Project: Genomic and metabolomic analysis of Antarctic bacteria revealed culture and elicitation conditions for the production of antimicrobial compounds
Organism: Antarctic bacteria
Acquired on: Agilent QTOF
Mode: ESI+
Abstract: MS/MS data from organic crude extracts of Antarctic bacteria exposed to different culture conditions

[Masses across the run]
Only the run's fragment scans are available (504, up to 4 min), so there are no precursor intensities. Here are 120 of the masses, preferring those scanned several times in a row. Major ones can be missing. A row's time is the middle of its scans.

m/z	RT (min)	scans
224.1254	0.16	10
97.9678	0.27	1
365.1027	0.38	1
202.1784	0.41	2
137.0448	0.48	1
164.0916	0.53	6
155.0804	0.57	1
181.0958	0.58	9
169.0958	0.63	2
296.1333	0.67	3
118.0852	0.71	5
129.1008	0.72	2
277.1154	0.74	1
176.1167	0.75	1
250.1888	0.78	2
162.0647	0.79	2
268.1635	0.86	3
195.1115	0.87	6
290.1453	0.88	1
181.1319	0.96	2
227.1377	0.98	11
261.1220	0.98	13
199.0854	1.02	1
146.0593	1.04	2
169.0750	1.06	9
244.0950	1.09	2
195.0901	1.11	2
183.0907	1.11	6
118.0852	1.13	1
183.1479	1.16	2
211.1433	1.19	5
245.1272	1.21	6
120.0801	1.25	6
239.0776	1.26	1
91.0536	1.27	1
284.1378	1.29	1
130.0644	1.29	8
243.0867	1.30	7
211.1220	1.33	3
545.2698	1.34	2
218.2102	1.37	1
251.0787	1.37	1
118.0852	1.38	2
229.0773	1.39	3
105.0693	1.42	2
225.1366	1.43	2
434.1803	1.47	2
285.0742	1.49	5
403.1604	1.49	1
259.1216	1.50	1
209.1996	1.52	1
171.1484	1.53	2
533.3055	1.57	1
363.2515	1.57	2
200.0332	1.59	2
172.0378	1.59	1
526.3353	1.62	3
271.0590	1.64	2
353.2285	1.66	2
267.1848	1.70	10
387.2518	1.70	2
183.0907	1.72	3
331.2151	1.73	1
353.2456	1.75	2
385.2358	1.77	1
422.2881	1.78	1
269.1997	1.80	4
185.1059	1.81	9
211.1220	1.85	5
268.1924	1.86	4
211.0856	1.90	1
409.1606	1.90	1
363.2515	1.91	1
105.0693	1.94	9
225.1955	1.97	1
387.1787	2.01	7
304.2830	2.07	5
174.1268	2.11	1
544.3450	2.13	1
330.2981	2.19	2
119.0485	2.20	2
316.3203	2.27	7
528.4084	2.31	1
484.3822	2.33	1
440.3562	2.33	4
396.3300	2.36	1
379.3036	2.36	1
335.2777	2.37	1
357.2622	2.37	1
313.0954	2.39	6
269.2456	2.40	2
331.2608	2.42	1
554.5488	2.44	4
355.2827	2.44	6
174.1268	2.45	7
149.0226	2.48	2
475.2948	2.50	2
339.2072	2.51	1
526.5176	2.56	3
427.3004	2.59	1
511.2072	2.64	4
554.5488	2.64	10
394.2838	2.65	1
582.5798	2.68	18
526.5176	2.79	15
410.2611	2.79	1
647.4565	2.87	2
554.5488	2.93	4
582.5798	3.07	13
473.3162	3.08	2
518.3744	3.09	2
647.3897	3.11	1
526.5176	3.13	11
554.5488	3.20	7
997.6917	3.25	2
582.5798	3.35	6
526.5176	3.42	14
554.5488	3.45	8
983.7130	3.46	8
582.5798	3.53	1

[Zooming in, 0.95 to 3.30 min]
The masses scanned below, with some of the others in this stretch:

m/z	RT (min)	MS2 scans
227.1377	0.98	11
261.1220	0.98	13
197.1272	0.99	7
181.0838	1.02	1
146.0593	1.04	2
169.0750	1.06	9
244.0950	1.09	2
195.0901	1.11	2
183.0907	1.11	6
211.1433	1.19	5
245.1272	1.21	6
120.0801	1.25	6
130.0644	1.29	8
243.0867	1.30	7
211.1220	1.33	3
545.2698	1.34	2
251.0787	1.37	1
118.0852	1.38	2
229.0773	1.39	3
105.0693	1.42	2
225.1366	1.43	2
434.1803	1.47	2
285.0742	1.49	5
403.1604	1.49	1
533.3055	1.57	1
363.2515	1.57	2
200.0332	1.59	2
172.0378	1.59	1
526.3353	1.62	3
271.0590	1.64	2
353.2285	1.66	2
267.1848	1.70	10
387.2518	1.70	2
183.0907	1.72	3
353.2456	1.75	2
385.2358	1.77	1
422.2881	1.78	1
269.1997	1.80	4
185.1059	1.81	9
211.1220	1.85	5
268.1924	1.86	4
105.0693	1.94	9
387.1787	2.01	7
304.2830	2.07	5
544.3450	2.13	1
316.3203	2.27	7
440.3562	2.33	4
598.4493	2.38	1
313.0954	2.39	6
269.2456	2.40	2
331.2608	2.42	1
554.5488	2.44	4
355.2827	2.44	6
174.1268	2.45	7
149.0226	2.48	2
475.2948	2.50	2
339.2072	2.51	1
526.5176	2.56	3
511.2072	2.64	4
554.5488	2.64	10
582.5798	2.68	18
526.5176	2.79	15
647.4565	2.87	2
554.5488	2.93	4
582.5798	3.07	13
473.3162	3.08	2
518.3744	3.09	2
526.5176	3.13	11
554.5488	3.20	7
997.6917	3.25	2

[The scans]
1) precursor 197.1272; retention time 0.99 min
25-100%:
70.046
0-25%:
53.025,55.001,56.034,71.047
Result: Ion formula probably C10H17N2O2+. This scan alone may not settle the call. Some main peaks are unassigned, so the spectrum may be mixed.

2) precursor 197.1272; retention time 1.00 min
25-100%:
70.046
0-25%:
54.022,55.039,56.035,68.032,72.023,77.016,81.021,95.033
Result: Ion formula probably C10H17N2O2+. This scan alone may not settle the call. Some main peaks are unassigned, so the spectrum may be mixed.

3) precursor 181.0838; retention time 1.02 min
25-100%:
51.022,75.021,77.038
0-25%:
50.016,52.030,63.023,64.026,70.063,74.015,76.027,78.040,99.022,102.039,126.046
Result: Ion formula probably C10H13O3+. This scan alone may not settle the call.
Peak formulas, by exact mass:
51.022 = C4H3+
63.023 = C5H3+
77.038 = C6H5+
Possible structures for C10H12O3 [M+H]+ (probability):
Anisyl acetate, COc1ccc(COC(C)=O)cc1 (0.17)
other (0.83)

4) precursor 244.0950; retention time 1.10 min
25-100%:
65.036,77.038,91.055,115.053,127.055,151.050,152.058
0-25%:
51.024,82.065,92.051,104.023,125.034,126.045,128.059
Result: Ion formula probably C14H14NO3+. Another ion of the same compound would help confirm this.
Peak formulas, by exact mass:
51.024 = C4H3+
77.038 = C6H5+
82.065 = C5H8N+
91.055 = C7H7+
115.053 = C9H7+
127.055 = C10H7+

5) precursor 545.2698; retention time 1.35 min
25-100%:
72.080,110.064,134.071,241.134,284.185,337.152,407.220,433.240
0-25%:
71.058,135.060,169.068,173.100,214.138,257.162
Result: Low-mass fragments fit 72.080 C4H10N+.

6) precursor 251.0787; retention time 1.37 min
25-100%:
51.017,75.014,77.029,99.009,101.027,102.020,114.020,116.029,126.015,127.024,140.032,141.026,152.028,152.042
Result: Low-mass fragments fit 114.020 C4H4NO3+, 102.020 C3H4NO3+.

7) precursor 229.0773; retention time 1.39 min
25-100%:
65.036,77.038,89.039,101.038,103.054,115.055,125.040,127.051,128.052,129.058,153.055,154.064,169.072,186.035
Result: Low-mass fragments fit 115.055 C9H7+, 89.039 C7H5+.

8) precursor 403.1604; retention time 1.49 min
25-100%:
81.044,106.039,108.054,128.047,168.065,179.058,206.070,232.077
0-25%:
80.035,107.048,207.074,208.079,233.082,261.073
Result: Tentative formulas, best first: C19H23N4O6+, score 0.19.

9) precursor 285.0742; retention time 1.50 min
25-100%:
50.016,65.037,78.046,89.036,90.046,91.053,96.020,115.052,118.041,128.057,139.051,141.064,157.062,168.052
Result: Likely formula C16H12O5 ([M+H]+, ion C16H13O5+). Some main peaks are unassigned, so the spectrum may be mixed.

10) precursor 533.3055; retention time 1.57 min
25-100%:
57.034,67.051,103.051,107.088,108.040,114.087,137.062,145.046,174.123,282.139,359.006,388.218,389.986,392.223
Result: Low-mass fragments fit 57.034 C3H5O+.

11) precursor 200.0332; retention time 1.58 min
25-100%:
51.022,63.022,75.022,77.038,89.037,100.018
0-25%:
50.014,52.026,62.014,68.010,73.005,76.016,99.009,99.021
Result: Likely formula C11H5NO3 ([M+H]+, ion C11H6NO3+).
Peak formulas, by exact mass:
63.022 = C5H3+
Possible structures for C11H5NO3 [M+H]+ (probability):
benzo[f][1,2]benzoxazole-4,9-dione, O=C1c2ccccc2C(=O)c2oncc21 (0.33)
benzo[f][1,3]benzoxazole-4,9-dione, O=C1c2ccccc2C(=O)c2ocnc21 (0.11)
furo[3,2-g]quinoline-4,9-dione, O=C1c2cccnc2C(=O)c2occc21 (0.06)
other (0.50)

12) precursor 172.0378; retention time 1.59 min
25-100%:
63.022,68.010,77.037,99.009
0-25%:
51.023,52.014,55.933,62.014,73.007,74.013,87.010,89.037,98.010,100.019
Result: Ion formula probably C10H6NO2+.
Peak formulas, by exact mass:
51.023 = C4H3+
63.022 = C5H3+
89.037 = C7H5+ (C3HNO2 lost)

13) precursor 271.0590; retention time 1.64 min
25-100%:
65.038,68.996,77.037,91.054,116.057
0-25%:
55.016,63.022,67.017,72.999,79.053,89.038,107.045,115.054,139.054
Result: Composition C15H11O5+; not identified further.
Peak formulas, by exact mass:
55.016 = C3H3O+
63.022 = C5H3+
65.038 = C5H5+
67.017 = C4H3O+
68.996 = C3HO2+
77.037 = C6H5+
89.038 = C7H5+
91.054 = C7H7+
115.054 = C9H7+
139.054 = C11H7+

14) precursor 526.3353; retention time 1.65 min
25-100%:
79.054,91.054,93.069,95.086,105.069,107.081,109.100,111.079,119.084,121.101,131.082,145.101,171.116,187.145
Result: Low-mass fragments fit 145.101 C11H13+, 95.086 C7H11+, 91.054 C7H7+.

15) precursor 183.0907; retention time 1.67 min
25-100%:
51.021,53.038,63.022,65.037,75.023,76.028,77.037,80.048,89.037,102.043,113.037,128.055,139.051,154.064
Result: Likely formula C12H10N2 ([M+H]+, ion C12H11N2+).
Peak formulas, by exact mass:
51.021 = C4H3+
53.038 = C4H5+
63.022 = C5H3+
65.037 = C5H5+
77.037 = C6H5+
80.048 = C5H6N+
89.037 = C7H5+ (C5H6N2 lost)
113.037 = C9H5+ (C3H6N2 lost)
154.064 = C11H8N+ (CH3N lost)
Possible structures for C12H10N2 [M+H]+ (probability):
5,10-dihydrophenazine, c1ccc2c(c1)Nc1ccccc1N2 (0.19)
9H-carbazol-3-amine, Nc1ccc2[nH]c3ccccc3c2c1 (0.04)
other (0.77)

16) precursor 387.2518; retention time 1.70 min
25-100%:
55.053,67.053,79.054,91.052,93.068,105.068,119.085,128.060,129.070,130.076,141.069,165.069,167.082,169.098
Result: Ion formula probably C22H36NaO4+. Another ion of the same compound would help confirm this.
Peak formulas, by exact mass:
55.053 = C4H7+
79.054 = C6H7+
119.085 = C9H11+
129.070 = C10H9+
141.069 = C11H9+
165.069 = C13H9+

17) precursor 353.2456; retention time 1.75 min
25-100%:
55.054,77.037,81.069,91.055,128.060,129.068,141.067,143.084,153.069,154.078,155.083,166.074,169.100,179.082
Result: Ion formula probably C24H33O2+.
Peak formulas, by exact mass:
55.054 = C4H7+
77.037 = C6H5+
81.069 = C6H9+
91.055 = C7H7+
129.068 = C10H9+
143.084 = C11H11+
153.069 = C12H9+
155.083 = C12H11+
169.100 = C13H13+
Possible structures for C24H32O2 [M+H]+ (probability):
CC(C=CC1CC1(C)c1ccc2c(c1)C(C)(C)CCC2(C)C)=CC(=O)O (0.43)
CCC(=CC=CC(C)=CC(=O)O)c1ccc2c(c1)C(C(C)C)CCC2C (0.07)
CC(C=CCC1CCc2cc3c(cc21)C(C)(C)CCC3(C)C)=CC(=O)O (0.05)
CC(C=CCC1(c2ccc3c(c2)C(C)(C)CCC3(C)C)CC1)=CC(=O)O (0.04)
CC(C=CCC1CCc2c1ccc1c2C(C)(C)CCC1(C)C)=CC(=O)O (0.04)
other (0.37)

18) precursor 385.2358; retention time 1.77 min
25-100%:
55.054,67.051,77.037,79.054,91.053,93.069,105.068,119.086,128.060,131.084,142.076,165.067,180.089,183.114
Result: Level 3: C24H32O4 | [M+H]+ | Resibufogenin or isomer | CC12CCC(O)CC1CCC1C2CCC2(C)C(c3ccc(=O)oc3)CC3OC312.
Peak formulas, by exact mass:
77.037 = C6H5+
79.054 = C6H7+
91.053 = C7H7+
93.069 = C7H9+
105.068 = C8H9+
119.086 = C9H11+
131.084 = C10H11+

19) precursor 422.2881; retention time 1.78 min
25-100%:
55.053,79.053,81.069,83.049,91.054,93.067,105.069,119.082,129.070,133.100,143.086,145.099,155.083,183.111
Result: Composition C24H40NO5+; not identified further. Some main peaks are unassigned, so the spectrum may be mixed.

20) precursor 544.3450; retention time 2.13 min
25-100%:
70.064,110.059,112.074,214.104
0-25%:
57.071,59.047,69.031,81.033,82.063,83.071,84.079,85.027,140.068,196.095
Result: Low-mass fragments fit 84.079 C5H10N+, 70.064 C4H8N+, 57.071 C4H9+.

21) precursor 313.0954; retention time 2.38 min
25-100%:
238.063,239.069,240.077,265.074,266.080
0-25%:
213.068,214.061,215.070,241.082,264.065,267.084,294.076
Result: Likely metal adduct ion.

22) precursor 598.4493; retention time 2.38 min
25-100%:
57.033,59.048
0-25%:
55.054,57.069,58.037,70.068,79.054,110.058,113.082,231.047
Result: Low-mass fragments fit 59.048 C3H7O+, 57.033 C3H5O+, 55.054 C4H7+.

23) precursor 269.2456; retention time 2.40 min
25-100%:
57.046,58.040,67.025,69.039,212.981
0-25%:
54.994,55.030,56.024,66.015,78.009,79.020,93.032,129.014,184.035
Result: Ion formula probably C17H33O2+. This scan alone may not settle the call. Some main peaks are unassigned, so the spectrum may be mixed.

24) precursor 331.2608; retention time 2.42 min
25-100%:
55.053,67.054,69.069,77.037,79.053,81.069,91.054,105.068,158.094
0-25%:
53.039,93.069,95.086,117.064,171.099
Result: Likely formula C22H34O2 ([M+H]+, ion C22H35O2+).
Peak formulas, by exact mass:
53.039 = C4H5+
55.053 = C4H7+
67.054 = C5H7+
69.069 = C5H9+
77.037 = C6H5+
79.053 = C6H7+
81.069 = C6H9+
91.054 = C7H7+
93.069 = C7H9+
95.086 = C7H11+

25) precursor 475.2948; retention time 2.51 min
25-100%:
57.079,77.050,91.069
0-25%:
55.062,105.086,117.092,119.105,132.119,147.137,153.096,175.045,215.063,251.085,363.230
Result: Low-mass fragments fit 147.137 C8H19O2+, 119.105 C6H15O2+.

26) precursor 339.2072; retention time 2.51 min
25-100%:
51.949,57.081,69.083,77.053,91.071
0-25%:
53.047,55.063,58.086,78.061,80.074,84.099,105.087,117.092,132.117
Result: Ion formula probably C21H27N2O2+. This scan alone may not settle the call. Some main peaks are unassigned, so the spectrum may be mixed.

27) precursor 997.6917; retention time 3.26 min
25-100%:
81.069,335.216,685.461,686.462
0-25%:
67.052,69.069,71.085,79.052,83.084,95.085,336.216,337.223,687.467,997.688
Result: Ion formula probably C57H98NaO12+.
Peak formulas, by exact mass:
69.069 = C5H9+
71.085 = C5H11+
81.069 = C6H9+
83.084 = C6H11+
95.085 = C7H11+
335.216 = C18H32NaO4+
997.688 = precursor

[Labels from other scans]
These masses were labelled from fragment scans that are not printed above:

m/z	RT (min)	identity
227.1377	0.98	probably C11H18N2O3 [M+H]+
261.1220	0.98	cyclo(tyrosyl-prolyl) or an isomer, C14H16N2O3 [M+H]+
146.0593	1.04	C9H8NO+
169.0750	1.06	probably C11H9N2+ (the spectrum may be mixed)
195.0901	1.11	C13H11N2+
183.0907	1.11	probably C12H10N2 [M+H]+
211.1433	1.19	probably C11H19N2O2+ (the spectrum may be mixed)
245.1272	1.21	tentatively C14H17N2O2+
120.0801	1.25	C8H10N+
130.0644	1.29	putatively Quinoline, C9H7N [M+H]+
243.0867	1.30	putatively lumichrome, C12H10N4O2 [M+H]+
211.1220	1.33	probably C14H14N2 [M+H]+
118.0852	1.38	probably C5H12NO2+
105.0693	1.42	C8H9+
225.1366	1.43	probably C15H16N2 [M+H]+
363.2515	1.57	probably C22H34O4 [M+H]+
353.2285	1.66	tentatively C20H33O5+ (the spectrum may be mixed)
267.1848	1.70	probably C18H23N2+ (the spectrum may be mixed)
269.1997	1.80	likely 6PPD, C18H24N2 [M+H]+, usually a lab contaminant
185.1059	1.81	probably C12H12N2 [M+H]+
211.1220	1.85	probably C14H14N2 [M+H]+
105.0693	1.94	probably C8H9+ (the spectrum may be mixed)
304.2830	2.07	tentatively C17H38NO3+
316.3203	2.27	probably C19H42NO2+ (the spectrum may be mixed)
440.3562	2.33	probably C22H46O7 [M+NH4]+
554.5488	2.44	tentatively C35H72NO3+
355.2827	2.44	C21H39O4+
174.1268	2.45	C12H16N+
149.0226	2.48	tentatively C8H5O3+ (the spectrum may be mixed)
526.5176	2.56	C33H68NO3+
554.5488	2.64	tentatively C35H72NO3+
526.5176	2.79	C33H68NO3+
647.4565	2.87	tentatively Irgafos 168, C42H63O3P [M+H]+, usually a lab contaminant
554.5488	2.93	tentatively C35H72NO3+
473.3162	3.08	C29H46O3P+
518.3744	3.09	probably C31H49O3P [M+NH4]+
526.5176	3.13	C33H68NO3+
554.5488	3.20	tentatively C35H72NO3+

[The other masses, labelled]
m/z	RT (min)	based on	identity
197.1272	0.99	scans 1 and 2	tentatively C10H17N2O2+ (the spectrum may be mixed)
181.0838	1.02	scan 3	tentatively C10H13O3+
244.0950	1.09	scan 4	tentatively C14H14NO3+
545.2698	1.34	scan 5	no label
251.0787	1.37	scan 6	no label
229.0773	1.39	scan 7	no label
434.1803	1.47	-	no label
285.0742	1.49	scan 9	probably C16H12O5 [M+H]+ (the spectrum may be mixed)
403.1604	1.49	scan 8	no label
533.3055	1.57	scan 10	no label
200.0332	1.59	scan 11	probably C11H5NO3 [M+H]+
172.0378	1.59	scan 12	tentatively C10H6NO2+
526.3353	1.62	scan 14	no label
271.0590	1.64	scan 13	C15H11O5+
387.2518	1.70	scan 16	tentatively C22H36NaO4+
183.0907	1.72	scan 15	probably C12H10N2 [M+H]+
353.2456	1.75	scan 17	tentatively C24H33O2+
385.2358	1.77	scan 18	tentatively Resibufogenin or an isomer, C24H32O4 [M+H]+
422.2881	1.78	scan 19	probably C24H40NO5+ (the spectrum may be mixed)
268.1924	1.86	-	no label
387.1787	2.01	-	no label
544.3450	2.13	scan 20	no label
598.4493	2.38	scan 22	no label
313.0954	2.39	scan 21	probably a metal adduct ion
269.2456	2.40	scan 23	tentatively C17H33O2+ (the spectrum may be mixed)
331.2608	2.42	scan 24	probably C22H34O2 [M+H]+
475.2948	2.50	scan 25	no label
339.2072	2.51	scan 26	tentatively C21H27N2O2+ (the spectrum may be mixed)
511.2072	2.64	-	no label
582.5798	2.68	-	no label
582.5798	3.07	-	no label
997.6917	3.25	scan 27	tentatively C57H98NaO12+